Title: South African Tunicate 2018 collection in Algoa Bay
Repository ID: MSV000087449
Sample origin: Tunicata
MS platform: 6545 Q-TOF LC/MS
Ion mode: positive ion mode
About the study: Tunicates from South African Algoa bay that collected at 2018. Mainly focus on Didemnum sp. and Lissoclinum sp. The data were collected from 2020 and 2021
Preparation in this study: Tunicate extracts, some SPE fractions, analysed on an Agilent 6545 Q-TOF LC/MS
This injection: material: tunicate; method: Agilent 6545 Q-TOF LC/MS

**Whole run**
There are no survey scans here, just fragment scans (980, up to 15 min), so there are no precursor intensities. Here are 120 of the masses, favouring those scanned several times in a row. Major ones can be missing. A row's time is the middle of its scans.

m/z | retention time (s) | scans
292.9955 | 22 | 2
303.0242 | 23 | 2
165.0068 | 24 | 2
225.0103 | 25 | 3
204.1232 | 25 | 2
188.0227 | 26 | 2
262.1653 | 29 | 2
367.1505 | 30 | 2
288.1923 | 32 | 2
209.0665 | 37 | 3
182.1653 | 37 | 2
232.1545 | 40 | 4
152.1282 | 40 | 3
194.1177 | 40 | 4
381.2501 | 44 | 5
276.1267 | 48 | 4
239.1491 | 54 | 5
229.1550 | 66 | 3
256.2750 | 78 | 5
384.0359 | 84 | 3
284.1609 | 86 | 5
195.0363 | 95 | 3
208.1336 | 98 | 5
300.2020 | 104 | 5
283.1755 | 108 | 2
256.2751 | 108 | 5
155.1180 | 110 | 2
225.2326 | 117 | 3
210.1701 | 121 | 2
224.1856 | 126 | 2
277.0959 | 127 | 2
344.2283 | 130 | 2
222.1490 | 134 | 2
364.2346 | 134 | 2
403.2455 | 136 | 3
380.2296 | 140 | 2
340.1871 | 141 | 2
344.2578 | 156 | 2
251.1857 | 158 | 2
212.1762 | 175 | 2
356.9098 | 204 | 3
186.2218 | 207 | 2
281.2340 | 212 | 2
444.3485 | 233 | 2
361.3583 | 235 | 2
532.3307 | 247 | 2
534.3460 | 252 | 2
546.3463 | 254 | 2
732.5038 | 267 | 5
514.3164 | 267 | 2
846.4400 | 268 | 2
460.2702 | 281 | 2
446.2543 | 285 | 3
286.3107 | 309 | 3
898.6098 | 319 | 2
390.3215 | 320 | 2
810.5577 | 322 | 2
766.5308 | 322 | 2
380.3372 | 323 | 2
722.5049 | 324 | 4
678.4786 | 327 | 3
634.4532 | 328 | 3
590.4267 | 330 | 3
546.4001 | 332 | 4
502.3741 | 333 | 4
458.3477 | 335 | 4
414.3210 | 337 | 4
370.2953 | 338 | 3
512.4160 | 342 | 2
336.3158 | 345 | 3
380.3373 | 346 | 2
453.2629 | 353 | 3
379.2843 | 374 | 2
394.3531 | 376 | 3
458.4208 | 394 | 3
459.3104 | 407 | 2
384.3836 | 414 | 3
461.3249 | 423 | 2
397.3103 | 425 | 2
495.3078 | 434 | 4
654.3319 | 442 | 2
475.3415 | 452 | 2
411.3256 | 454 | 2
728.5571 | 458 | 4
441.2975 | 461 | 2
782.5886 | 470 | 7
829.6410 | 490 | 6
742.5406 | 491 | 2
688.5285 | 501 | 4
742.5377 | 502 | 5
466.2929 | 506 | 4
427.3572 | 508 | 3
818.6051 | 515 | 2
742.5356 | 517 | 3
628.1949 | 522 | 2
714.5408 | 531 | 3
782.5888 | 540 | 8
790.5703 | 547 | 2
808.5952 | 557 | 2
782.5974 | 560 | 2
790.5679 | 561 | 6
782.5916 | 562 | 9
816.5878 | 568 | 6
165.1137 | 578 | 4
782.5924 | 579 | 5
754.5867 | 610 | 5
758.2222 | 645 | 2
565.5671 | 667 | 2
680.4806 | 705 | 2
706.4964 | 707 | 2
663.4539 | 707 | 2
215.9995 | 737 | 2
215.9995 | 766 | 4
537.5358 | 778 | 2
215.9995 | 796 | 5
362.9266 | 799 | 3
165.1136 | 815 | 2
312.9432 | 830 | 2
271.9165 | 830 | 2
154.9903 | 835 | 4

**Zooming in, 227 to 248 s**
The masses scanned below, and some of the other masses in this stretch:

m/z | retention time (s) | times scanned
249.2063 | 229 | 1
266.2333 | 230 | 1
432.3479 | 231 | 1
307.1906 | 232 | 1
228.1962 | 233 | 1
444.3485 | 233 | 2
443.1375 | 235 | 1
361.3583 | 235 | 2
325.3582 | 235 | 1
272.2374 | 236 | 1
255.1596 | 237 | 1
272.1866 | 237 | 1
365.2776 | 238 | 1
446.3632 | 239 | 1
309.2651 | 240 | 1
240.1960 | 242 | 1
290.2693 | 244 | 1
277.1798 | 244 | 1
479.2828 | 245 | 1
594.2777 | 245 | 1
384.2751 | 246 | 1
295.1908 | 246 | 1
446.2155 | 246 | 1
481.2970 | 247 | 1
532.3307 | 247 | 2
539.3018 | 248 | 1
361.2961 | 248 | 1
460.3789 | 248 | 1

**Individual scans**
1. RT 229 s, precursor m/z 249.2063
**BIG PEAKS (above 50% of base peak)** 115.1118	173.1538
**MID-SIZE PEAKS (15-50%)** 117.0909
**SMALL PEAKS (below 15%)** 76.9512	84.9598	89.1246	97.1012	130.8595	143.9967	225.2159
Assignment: Likely formula C13H28O4 ([M+H]+, ion C13H29O4+). (p = 0.99). Class: Organooxygen compounds.
Peak assignments: 173.1538 C10H21O2+ | 117.0909 C6H13O2+ | 115.1118 C7H15O+ | 97.1012 C7H13+

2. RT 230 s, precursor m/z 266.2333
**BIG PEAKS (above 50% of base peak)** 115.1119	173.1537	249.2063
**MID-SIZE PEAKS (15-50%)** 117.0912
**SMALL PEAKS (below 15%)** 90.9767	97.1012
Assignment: Comes out with scan 1, and together they fit one molecule, C13H28O4, as [M+H]+ there and [M+NH4]+ here. Likely Tri(propylene glycol) butyl ether, CCCCOCC(C)OCC(C)OCC(C)O (C13H28O4, [M+NH4]+). (p = 0.71). Class: Organooxygen compounds.
Ranked candidates for C13H28O4 [M+NH4]+: Tri(propylene glycol) butyl ether, CCCCOCC(C)OCC(C)OCC(C)O, p=0.71 | 3-[3-(3-butoxypropoxy)propoxy]propan-1-ol, CCCCOCCCOCCCOCCCO, p=0.08 | something else, p=0.21
Peak assignments: 249.2063 C13H29O4+ | 173.1537 C10H21O2+ (piece *C(C)COC(C)COCCCC) | 117.0912 C6H13O2+ (piece *CC(C)OCC(C)O) | 115.1119 C7H15O+ (piece *C(C)COCCCC) | 97.1012 C7H13+

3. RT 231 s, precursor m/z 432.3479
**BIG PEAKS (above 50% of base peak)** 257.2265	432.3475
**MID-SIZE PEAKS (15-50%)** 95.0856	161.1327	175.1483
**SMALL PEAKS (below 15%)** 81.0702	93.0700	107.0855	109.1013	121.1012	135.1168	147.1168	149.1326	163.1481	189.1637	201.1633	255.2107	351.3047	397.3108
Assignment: The ion is C27H46NO3+. (p = 0.99).
Peak assignments: 432.3475 C27H46NO3+ precursor | 397.3108 C27H41O2+ | 351.3047 C26H39+ | 257.2265 C19H29+ | 255.2107 C19H27+ | 201.1633 C15H21+ | 189.1637 C14H21+ | 175.1483 C13H19+ | 163.1481 C12H19+ | 161.1327 C12H17+ | 149.1326 C11H17+ | 147.1168 C11H15+ | 135.1168 C10H15+ | 121.1012 C9H13+ | 109.1013 C8H13+ | 107.0855 C8H11+ | 95.0856 C7H11+ | 93.0700 C7H9+ | 81.0702 C6H9+

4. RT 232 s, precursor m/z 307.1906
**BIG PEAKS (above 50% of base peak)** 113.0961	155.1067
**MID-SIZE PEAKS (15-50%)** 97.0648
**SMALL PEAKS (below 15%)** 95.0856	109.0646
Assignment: Likely formula C18H26O4 ([M+H]+, ion C18H27O4+). (p = 0.77). Class: Prenol lipids.
Ranked candidates for C18H26O4 [M+H]+: CC(=O)C=CC=C(C)C(=O)CC12OC1(C)CC(O)CC2(C)C, p=0.46 | CC(=O)C=CC=C(C)C(=O)CC12OC1(C)CCCC2(C)CO (in silico), p=0.03 | something else, p=0.51
Peak assignments: 155.1067 C9H15O2+ | 113.0961 C7H13O+ | 109.0646 C7H9O+ | 97.0648 C6H9O+ | 95.0856 C7H11+

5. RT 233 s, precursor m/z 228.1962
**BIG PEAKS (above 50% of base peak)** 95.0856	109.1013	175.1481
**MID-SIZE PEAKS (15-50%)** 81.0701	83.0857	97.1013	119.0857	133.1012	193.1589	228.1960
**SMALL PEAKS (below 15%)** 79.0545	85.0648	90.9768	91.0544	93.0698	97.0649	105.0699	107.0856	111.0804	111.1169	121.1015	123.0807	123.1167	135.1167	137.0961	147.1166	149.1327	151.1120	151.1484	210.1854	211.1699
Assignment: The ion is C13H26NO2+. (p = 1.00). Class: Fatty Acyls.
Peak assignments: 228.1960 C13H26NO2+ precursor | 211.1699 C13H23O2+ | 210.1854 C13H24NO+ | 193.1589 C13H21O+ | 175.1481 C13H19+ | 151.1484 C11H19+ | 151.1120 C10H15O+ | 149.1327 C11H17+ | 147.1166 C11H15+ | 135.1167 C10H15+ | 133.1012 C10H13+ | 123.1167 C9H15+ | 123.0807 C8H11O+ | 121.1015 C9H13+ | 119.0857 C9H11+ | 111.1169 C8H15+ | 111.0804 C7H11O+ | 109.1013 C8H13+ | 107.0856 C8H11+ | 105.0699 C8H9+ | 97.1013 C7H13+ | 97.0649 C6H9O+ | 95.0856 C7H11+ | 93.0698 C7H9+ | 91.0544 C7H7+ | 85.0648 C5H9O+ | 83.0857 C6H11+ | 81.0701 C6H9+ | 79.0545 C6H7+

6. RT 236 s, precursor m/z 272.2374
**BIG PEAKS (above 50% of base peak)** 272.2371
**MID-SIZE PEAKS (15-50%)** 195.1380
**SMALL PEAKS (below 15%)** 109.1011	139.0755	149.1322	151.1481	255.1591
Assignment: Low-mass fragments fit 151.1481 C11H19+, 149.1322 C11H17+, 109.1011 C8H13+. Formula: undetermined. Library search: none.

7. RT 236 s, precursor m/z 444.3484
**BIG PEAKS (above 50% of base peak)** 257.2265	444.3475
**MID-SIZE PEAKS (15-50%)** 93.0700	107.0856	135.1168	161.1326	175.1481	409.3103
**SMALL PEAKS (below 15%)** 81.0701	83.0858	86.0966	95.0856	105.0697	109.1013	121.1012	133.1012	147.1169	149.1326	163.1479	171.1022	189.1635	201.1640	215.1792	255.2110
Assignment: Best ion formula, uncertain: C28H46NO3+. This scan alone may not settle the call. (p = 0.71).
Peak assignments: 444.3475 C28H46NO3+ precursor | 409.3103 C28H41O2+ | 257.2265 C19H29+ | 255.2110 C19H27+ | 215.1792 C16H23+ | 201.1640 C15H21+ | 189.1635 C14H21+ | 175.1481 C13H19+ | 171.1022 C9H15O3+ | 163.1479 C12H19+ | 161.1326 C12H17+ | 149.1326 C11H17+ | 147.1169 C11H15+ | 135.1168 C10H15+ | 133.1012 C10H13+ | 121.1012 C9H13+ | 109.1013 C8H13+ | 107.0856 C8H11+ | 105.0697 C8H9+ | 95.0856 C7H11+ | 93.0700 C7H9+ | 86.0966 C5H12N+ | 83.0858 C6H11+ | 81.0701 C6H9+

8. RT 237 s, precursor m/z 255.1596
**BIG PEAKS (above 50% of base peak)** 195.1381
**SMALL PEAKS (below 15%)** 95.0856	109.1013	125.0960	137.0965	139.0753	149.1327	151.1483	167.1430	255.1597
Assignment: Likely formula C14H22O4 ([M+H]+, ion C14H23O4+). (p = 0.91).
Peak assignments: 255.1597 C14H23O4+ precursor | 195.1381 C12H19O2+ | 167.1430 C11H19O+ | 151.1483 C11H19+ | 149.1327 C11H17+ | 139.0753 C8H11O2+ | 137.0965 C9H13O+ | 125.0960 C8H13O+ | 109.1013 C8H13+ | 95.0856 C7H11+

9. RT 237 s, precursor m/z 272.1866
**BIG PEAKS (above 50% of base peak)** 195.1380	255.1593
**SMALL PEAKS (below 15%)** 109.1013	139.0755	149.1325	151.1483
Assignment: Comes out with scan 8, and together they fit one molecule, C14H22O4, as [M+H]+ there and [M+NH4]+ here. The ion is then C14H26NO4+.
Ranked candidates for C14H22O4 [M+NH4]+: CCC1(C(C)C)OC(=O)C(=C(C)OC(C)=O)C1C, p=0.17 | CC(C)(C)CC(C)(C)C1=CC(=O)OC1CC(=O)O, p=0.06 | CCC1(CC)OC(=O)C(=C(C)OC(C)=O)C1(C)C, p=0.05 | something else, p=0.72
Peak assignments: 255.1593 C14H23O4+ | 195.1380 C12H19O2+ | 151.1483 C11H19+ | 149.1325 C11H17+ | 139.0755 C8H11O2+ | 109.1013 C8H13+

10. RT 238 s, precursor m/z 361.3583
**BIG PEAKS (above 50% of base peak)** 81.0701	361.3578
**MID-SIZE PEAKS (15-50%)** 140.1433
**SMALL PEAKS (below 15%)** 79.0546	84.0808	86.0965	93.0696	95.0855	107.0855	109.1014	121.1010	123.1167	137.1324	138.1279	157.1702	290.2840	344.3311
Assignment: Likely formula C24H44N2 ([M+H]+, ion C24H45N2+). (p = 0.97).
Ranked candidates for C24H44N2 [M+H]+: CC(C)=CCCC(C)=CCCC(C)=CCN(CC=C(C)C)CCCCN (in silico), p=0.21 | something else, p=0.79
Peak assignments: 361.3578 C24H45N2+ precursor | 344.3311 C24H42N+ | 290.2840 C20H36N+ | 157.1702 C9H21N2+ | 140.1433 C9H18N+ | 138.1279 C9H16N+ | 137.1324 C10H17+ | 123.1167 C9H15+ | 121.1010 C9H13+ | 109.1014 C8H13+ | 107.0855 C8H11+ | 95.0855 C7H11+ | 93.0696 C7H9+ | 86.0965 C5H12N+ | 84.0808 C5H10N+ | 81.0701 C6H9+ | 79.0546 C6H7+

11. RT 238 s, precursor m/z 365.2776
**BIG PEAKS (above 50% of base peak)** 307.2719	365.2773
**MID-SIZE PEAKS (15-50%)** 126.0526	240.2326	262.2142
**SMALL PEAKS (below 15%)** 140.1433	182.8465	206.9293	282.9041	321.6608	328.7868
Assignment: Lauramidopropyl betaine, CCCCCCCCCCCC(=O)NCCC[N+](C)(C)CC(=O)[O-] or a close isomer (C19H38N2O3, [M+Na]+). (p = 0.93). Class: Carboxylic acids and derivatives.
Peak assignments: 365.2773 C19H38N2NaO3+ precursor | 307.2719 C17H36N2NaO+ | 262.2142 C15H29NNaO+ | 240.2326 C15H30NO+ | 140.1433 C9H18N+ | 126.0526 C4H9NNaO2+

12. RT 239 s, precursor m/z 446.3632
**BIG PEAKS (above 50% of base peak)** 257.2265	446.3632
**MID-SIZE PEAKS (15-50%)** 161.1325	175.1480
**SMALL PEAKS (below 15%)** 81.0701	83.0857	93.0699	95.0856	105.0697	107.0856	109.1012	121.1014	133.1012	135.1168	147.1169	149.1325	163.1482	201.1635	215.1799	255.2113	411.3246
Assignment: The ion is C28H48NO3+. (p = 1.00). Class: Steroids and steroid derivatives.
Peak assignments: 446.3632 C28H48NO3+ precursor | 411.3246 C28H43O2+ | 257.2265 C19H29+ | 255.2113 C19H27+ | 215.1799 C16H23+ | 201.1635 C15H21+ | 175.1480 C13H19+ | 163.1482 C12H19+ | 161.1325 C12H17+ | 149.1325 C11H17+ | 147.1169 C11H15+ | 135.1168 C10H15+ | 133.1012 C10H13+ | 121.1014 C9H13+ | 109.1012 C8H13+ | 107.0856 C8H11+ | 105.0697 C8H9+ | 95.0856 C7H11+ | 93.0699 C7H9+ | 83.0857 C6H11+ | 81.0701 C6H9+

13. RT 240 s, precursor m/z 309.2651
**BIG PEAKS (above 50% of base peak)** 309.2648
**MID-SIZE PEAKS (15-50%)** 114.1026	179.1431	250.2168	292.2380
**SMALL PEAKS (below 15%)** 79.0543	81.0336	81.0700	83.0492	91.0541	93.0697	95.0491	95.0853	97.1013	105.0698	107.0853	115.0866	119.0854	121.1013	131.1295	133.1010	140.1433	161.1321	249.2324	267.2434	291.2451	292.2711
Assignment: Likely formula C17H32N4O ([M+H]+, ion C17H33N4O+). (p = 0.96).
Peak assignments: 309.2648 C17H33N4O+ precursor | 292.2380 C17H30N3O+ | 267.2434 C16H31N2O+ | 250.2168 C16H28NO+ | 249.2324 C16H29N2+ | 179.1431 C12H19O+ | 161.1321 C12H17+ | 140.1433 C9H18N+ | 133.1010 C10H13+ | 131.1295 C5H15N4+ | 121.1013 C9H13+ | 119.0854 C9H11+ | 115.0866 C5H11N2O+ | 114.1026 C5H12N3+ | 107.0853 C8H11+ | 105.0698 C8H9+ | 97.1013 C7H13+ | 95.0853 C7H11+ | 95.0491 C6H7O+ | 93.0697 C7H9+ | 91.0541 C7H7+ | 83.0492 C5H7O+ | 81.0700 C6H9+ | 81.0336 C5H5O+ | 79.0543 C6H7+

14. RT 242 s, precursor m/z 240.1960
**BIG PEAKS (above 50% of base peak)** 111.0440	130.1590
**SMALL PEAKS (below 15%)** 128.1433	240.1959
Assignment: Likely formula C14H25NO2 ([M+H]+, ion C14H26NO2+). (p = 0.92).
Ranked candidates for C14H25NO2 [M+H]+: [5-[(octylamino)methyl]furan-2-yl]methanol, CCCCCCCCNCc1ccc(CO)o1, p=0.45 | [5-[(dibutylamino)methyl]furan-2-yl]methanol, CCCCN(CCCC)Cc1ccc(CO)o1, p=0.24 | [5-[[bis(2-methylpropyl)amino]methyl]furan-2-yl]methanol, CC(C)CN(Cc1ccc(CO)o1)CC(C)C, p=0.04 | something else, p=0.27
Peak assignments: 240.1959 C14H26NO2+ precursor | 130.1590 C8H20N+ | 128.1433 C8H18N+ | 111.0440 C6H7O2+

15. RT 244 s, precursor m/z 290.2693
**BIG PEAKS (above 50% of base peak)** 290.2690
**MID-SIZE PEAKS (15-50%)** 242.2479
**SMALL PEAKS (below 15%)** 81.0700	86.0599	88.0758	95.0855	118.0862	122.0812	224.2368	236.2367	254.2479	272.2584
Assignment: Likely formula C16H35NO3 ([M+H]+, ion C16H36NO3+). (p = 0.96).
Peak assignments: 290.2690 C16H36NO3+ precursor | 272.2584 C16H34NO2+ | 254.2479 C16H32NO+ | 242.2479 C15H32NO+ | 236.2367 C16H30N+ | 224.2368 C15H30N+ | 122.0812 C4H12NO3+ | 118.0862 C5H12NO2+ | 95.0855 C7H11+ | 88.0758 C4H10NO+ | 86.0599 C4H8NO+ | 81.0700 C6H9+

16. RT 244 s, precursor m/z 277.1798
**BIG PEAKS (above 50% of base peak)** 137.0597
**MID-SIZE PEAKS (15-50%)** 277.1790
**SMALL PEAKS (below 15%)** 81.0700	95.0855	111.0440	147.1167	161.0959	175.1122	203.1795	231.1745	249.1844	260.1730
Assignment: The ion is C17H25O3+. (p = 1.00).
Peak assignments: 277.1790 C17H25O3+ precursor | 249.1844 C16H25O2+ | 231.1745 C16H23O+ | 203.1795 C15H23+ | 175.1122 C12H15O+ | 161.0959 C11H13O+ | 147.1167 C11H15+ | 137.0597 C8H9O2+ | 111.0440 C6H7O2+ | 95.0855 C7H11+ | 81.0700 C6H9+

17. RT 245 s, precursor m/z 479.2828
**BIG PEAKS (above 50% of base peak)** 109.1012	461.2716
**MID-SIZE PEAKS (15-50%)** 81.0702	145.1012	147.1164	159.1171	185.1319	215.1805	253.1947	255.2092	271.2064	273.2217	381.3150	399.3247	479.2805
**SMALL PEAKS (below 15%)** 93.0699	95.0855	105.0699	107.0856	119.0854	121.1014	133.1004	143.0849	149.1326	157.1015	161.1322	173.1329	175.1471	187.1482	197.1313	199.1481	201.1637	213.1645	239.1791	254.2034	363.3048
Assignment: Best ion formula, uncertain: C27H43O5S+. (p = 0.69).
Peak assignments: 479.2805 C27H43O5S+ precursor | 461.2716 C27H41O4S+ | 399.3247 C27H43O2+ | 381.3150 C27H41O+ | 273.2217 C19H29O+ | 271.2064 C19H27O+ | 255.2092 C19H27+ | 254.2034 C19H26+• | 253.1947 C19H25+ | 239.1791 C18H23+ | 215.1805 C16H23+ | 213.1645 C16H21+ | 201.1637 C15H21+ | 199.1481 C15H19+ | 197.1313 C15H17+ | 187.1482 C14H19+ | 185.1319 C14H17+ | 175.1471 C13H19+ | 173.1329 C13H17+ | 161.1322 C12H17+ | 159.1171 C12H15+ | 157.1015 C12H13+ | 149.1326 C11H17+ | 147.1164 C11H15+ | 145.1012 C11H13+ | 143.0849 C11H11+ | 133.1004 C10H13+ | 121.1014 C9H13+ | 119.0854 C9H11+ | 109.1012 C8H13+ | 107.0856 C8H11+ | 105.0699 C8H9+ | 95.0855 C7H11+ | 93.0699 C7H9+ | 81.0702 C6H9+

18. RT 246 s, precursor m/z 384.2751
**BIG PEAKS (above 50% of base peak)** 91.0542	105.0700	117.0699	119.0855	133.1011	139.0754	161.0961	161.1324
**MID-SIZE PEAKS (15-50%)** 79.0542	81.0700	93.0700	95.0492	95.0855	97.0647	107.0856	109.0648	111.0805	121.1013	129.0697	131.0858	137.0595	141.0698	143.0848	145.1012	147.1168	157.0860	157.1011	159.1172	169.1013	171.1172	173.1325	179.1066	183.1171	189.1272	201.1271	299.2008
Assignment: A weak lead: FA 20:4;O3 methyl ester, C21H34O5, [M+NH4]+. (p = 0.51).
Peak assignments: 299.2008 C20H27O2+ | 201.1271 C14H17O+ | 189.1272 C13H17O+ | 183.1171 C14H15+ | 179.1066 C11H15O2+ | 173.1325 C13H17+ | 171.1172 C13H15+ | 169.1013 C13H13+ | 161.1324 C12H17+ | 161.0961 C11H13O+ | 159.1172 C12H15+ | 157.1011 C12H13+ | 157.0860 C8H13O3+ | 147.1168 C11H15+ | 145.1012 C11H13+ | 143.0848 C11H11+ | 141.0698 C11H9+ | 139.0754 C8H11O2+ | 137.0595 C8H9O2+ | 133.1011 C10H13+ | 131.0858 C10H11+ | 129.0697 C10H9+ | 121.1013 C9H13+ | 119.0855 C9H11+ | 117.0699 C9H9+ | 111.0805 C7H11O+ | 109.0648 C7H9O+ | 107.0856 C8H11+ | 105.0700 C8H9+ | 97.0647 C6H9O+ | 95.0855 C7H11+ | 95.0492 C6H7O+ | 93.0700 C7H9+ | 91.0542 C7H7+ | 81.0700 C6H9+ | 79.0542 C6H7+

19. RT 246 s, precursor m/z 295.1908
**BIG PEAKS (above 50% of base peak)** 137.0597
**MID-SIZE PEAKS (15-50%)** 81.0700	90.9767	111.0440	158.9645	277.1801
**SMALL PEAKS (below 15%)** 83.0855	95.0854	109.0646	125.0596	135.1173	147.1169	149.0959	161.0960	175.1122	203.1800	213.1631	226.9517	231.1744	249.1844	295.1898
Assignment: Likely formula C17H26O4 ([M+H]+, ion C17H27O4+). (p = 0.82).
Peak assignments: 295.1898 C17H27O4+ precursor | 277.1801 C17H25O3+ | 249.1844 C16H25O2+ | 231.1744 C16H23O+ | 213.1631 C16H21+ | 203.1800 C15H23+ | 175.1122 C12H15O+ | 161.0960 C11H13O+ | 149.0959 C10H13O+ | 147.1169 C11H15+ | 137.0597 C8H9O2+ | 135.1173 C10H15+ | 125.0596 C7H9O2+ | 111.0440 C6H7O2+ | 109.0646 C7H9O+ | 95.0854 C7H11+ | 83.0855 C6H11+ | 81.0700 C6H9+

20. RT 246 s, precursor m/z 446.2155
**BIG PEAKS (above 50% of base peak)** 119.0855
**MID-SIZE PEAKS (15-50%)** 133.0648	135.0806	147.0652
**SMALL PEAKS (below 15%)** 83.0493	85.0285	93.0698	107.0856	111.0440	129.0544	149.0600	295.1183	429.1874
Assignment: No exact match. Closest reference: Eplerenone, COC(=O)C1C=C2CC(=O)CCC2(C)C23OC2CC2(C)C(CCC24CCC(=O)O4)C13 ([M+NH4]+ 432.2381), shifted by +13.9793 (+O -H2). That gives C24H28O7 ([M+NH4]+). Suggests CH2 oxidized to a carbonyl. Treat the relationship as a lead only.
Peak assignments: 295.1183 C15H19O6+ | 149.0600 C9H9O2+ | 147.0652 C6H11O4+ | 135.0806 C9H11O+ | 133.0648 C9H9O+ | 129.0544 C6H9O3+ | 119.0855 C9H11+ | 111.0440 C6H7O2+ | 107.0856 C8H11+ | 85.0285 C4H5O2+ | 83.0493 C5H7O+

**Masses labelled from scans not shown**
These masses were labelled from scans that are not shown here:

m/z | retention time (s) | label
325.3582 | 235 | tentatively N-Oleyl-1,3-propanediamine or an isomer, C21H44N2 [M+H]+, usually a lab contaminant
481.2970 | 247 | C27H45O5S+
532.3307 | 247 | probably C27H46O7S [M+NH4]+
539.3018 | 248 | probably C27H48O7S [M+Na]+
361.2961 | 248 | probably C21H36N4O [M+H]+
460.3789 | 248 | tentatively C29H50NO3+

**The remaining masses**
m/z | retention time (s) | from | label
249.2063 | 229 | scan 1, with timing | probably [M+H]+ of the molecule that gives 266.2333 (likely Tri(propylene glycol) butyl ether), usually a lab contaminant
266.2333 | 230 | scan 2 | likely Tri(propylene glycol) butyl ether, C13H28O4 [M+NH4]+, usually a lab contaminant
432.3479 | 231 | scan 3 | C27H46NO3+
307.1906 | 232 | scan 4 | probably C18H26O4 [M+H]+
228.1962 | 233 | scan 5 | C13H26NO2+
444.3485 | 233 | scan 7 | tentatively C28H46NO3+
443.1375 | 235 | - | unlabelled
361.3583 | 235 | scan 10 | probably C24H44N2 [M+H]+
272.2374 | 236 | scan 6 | unlabelled
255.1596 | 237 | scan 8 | probably C14H22O4 [M+H]+
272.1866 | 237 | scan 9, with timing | probably [M+NH4]+ of the molecule that gives 255.1596 (C14H22O4)
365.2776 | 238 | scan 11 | Lauramidopropyl betaine or an isomer, C19H38N2O3 [M+Na]+, usually a lab contaminant
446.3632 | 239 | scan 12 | C28H48NO3+
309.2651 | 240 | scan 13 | probably C17H32N4O [M+H]+
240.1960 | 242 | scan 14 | probably C14H25NO2 [M+H]+
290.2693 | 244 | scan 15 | probably C16H35NO3 [M+H]+
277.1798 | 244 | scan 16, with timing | probably [M+H-H2O]+ of the molecule that gives 295.1908 (C17H26O4)
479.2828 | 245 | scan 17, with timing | probably [M+H-2H2O]+ of the molecule that gives 532.3307 (C27H46O7S)
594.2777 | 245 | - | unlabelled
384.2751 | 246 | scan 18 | tentatively FA 20:4;O3 methyl ester, C21H34O5 [M+NH4]+
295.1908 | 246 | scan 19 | probably C17H26O4 [M+H]+
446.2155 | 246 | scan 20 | probably C24H28O7 [M+NH4]+

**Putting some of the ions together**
- At 230 s, 2 masses probably come from one molecule, likely Tri(propylene glycol) butyl ether (C13H28O4), usually a lab contaminant: 266.2333 [M+NH4]+ and 249.2063 [M+H]+.
- At 237 s, 2 masses probably come from one molecule, C14H22O4: 255.1596 [M+H]+ and 272.1866 [M+NH4]+.
- At 246 s, 2 masses probably come from one molecule, C17H26O4: 295.1908 [M+H]+ and 277.1798 [M+H-H2O]+.
- At 247 s, 2 masses probably come from one molecule, C27H46O7S: 532.3307 [M+NH4]+ and 479.2828 [M+H-2H2O]+.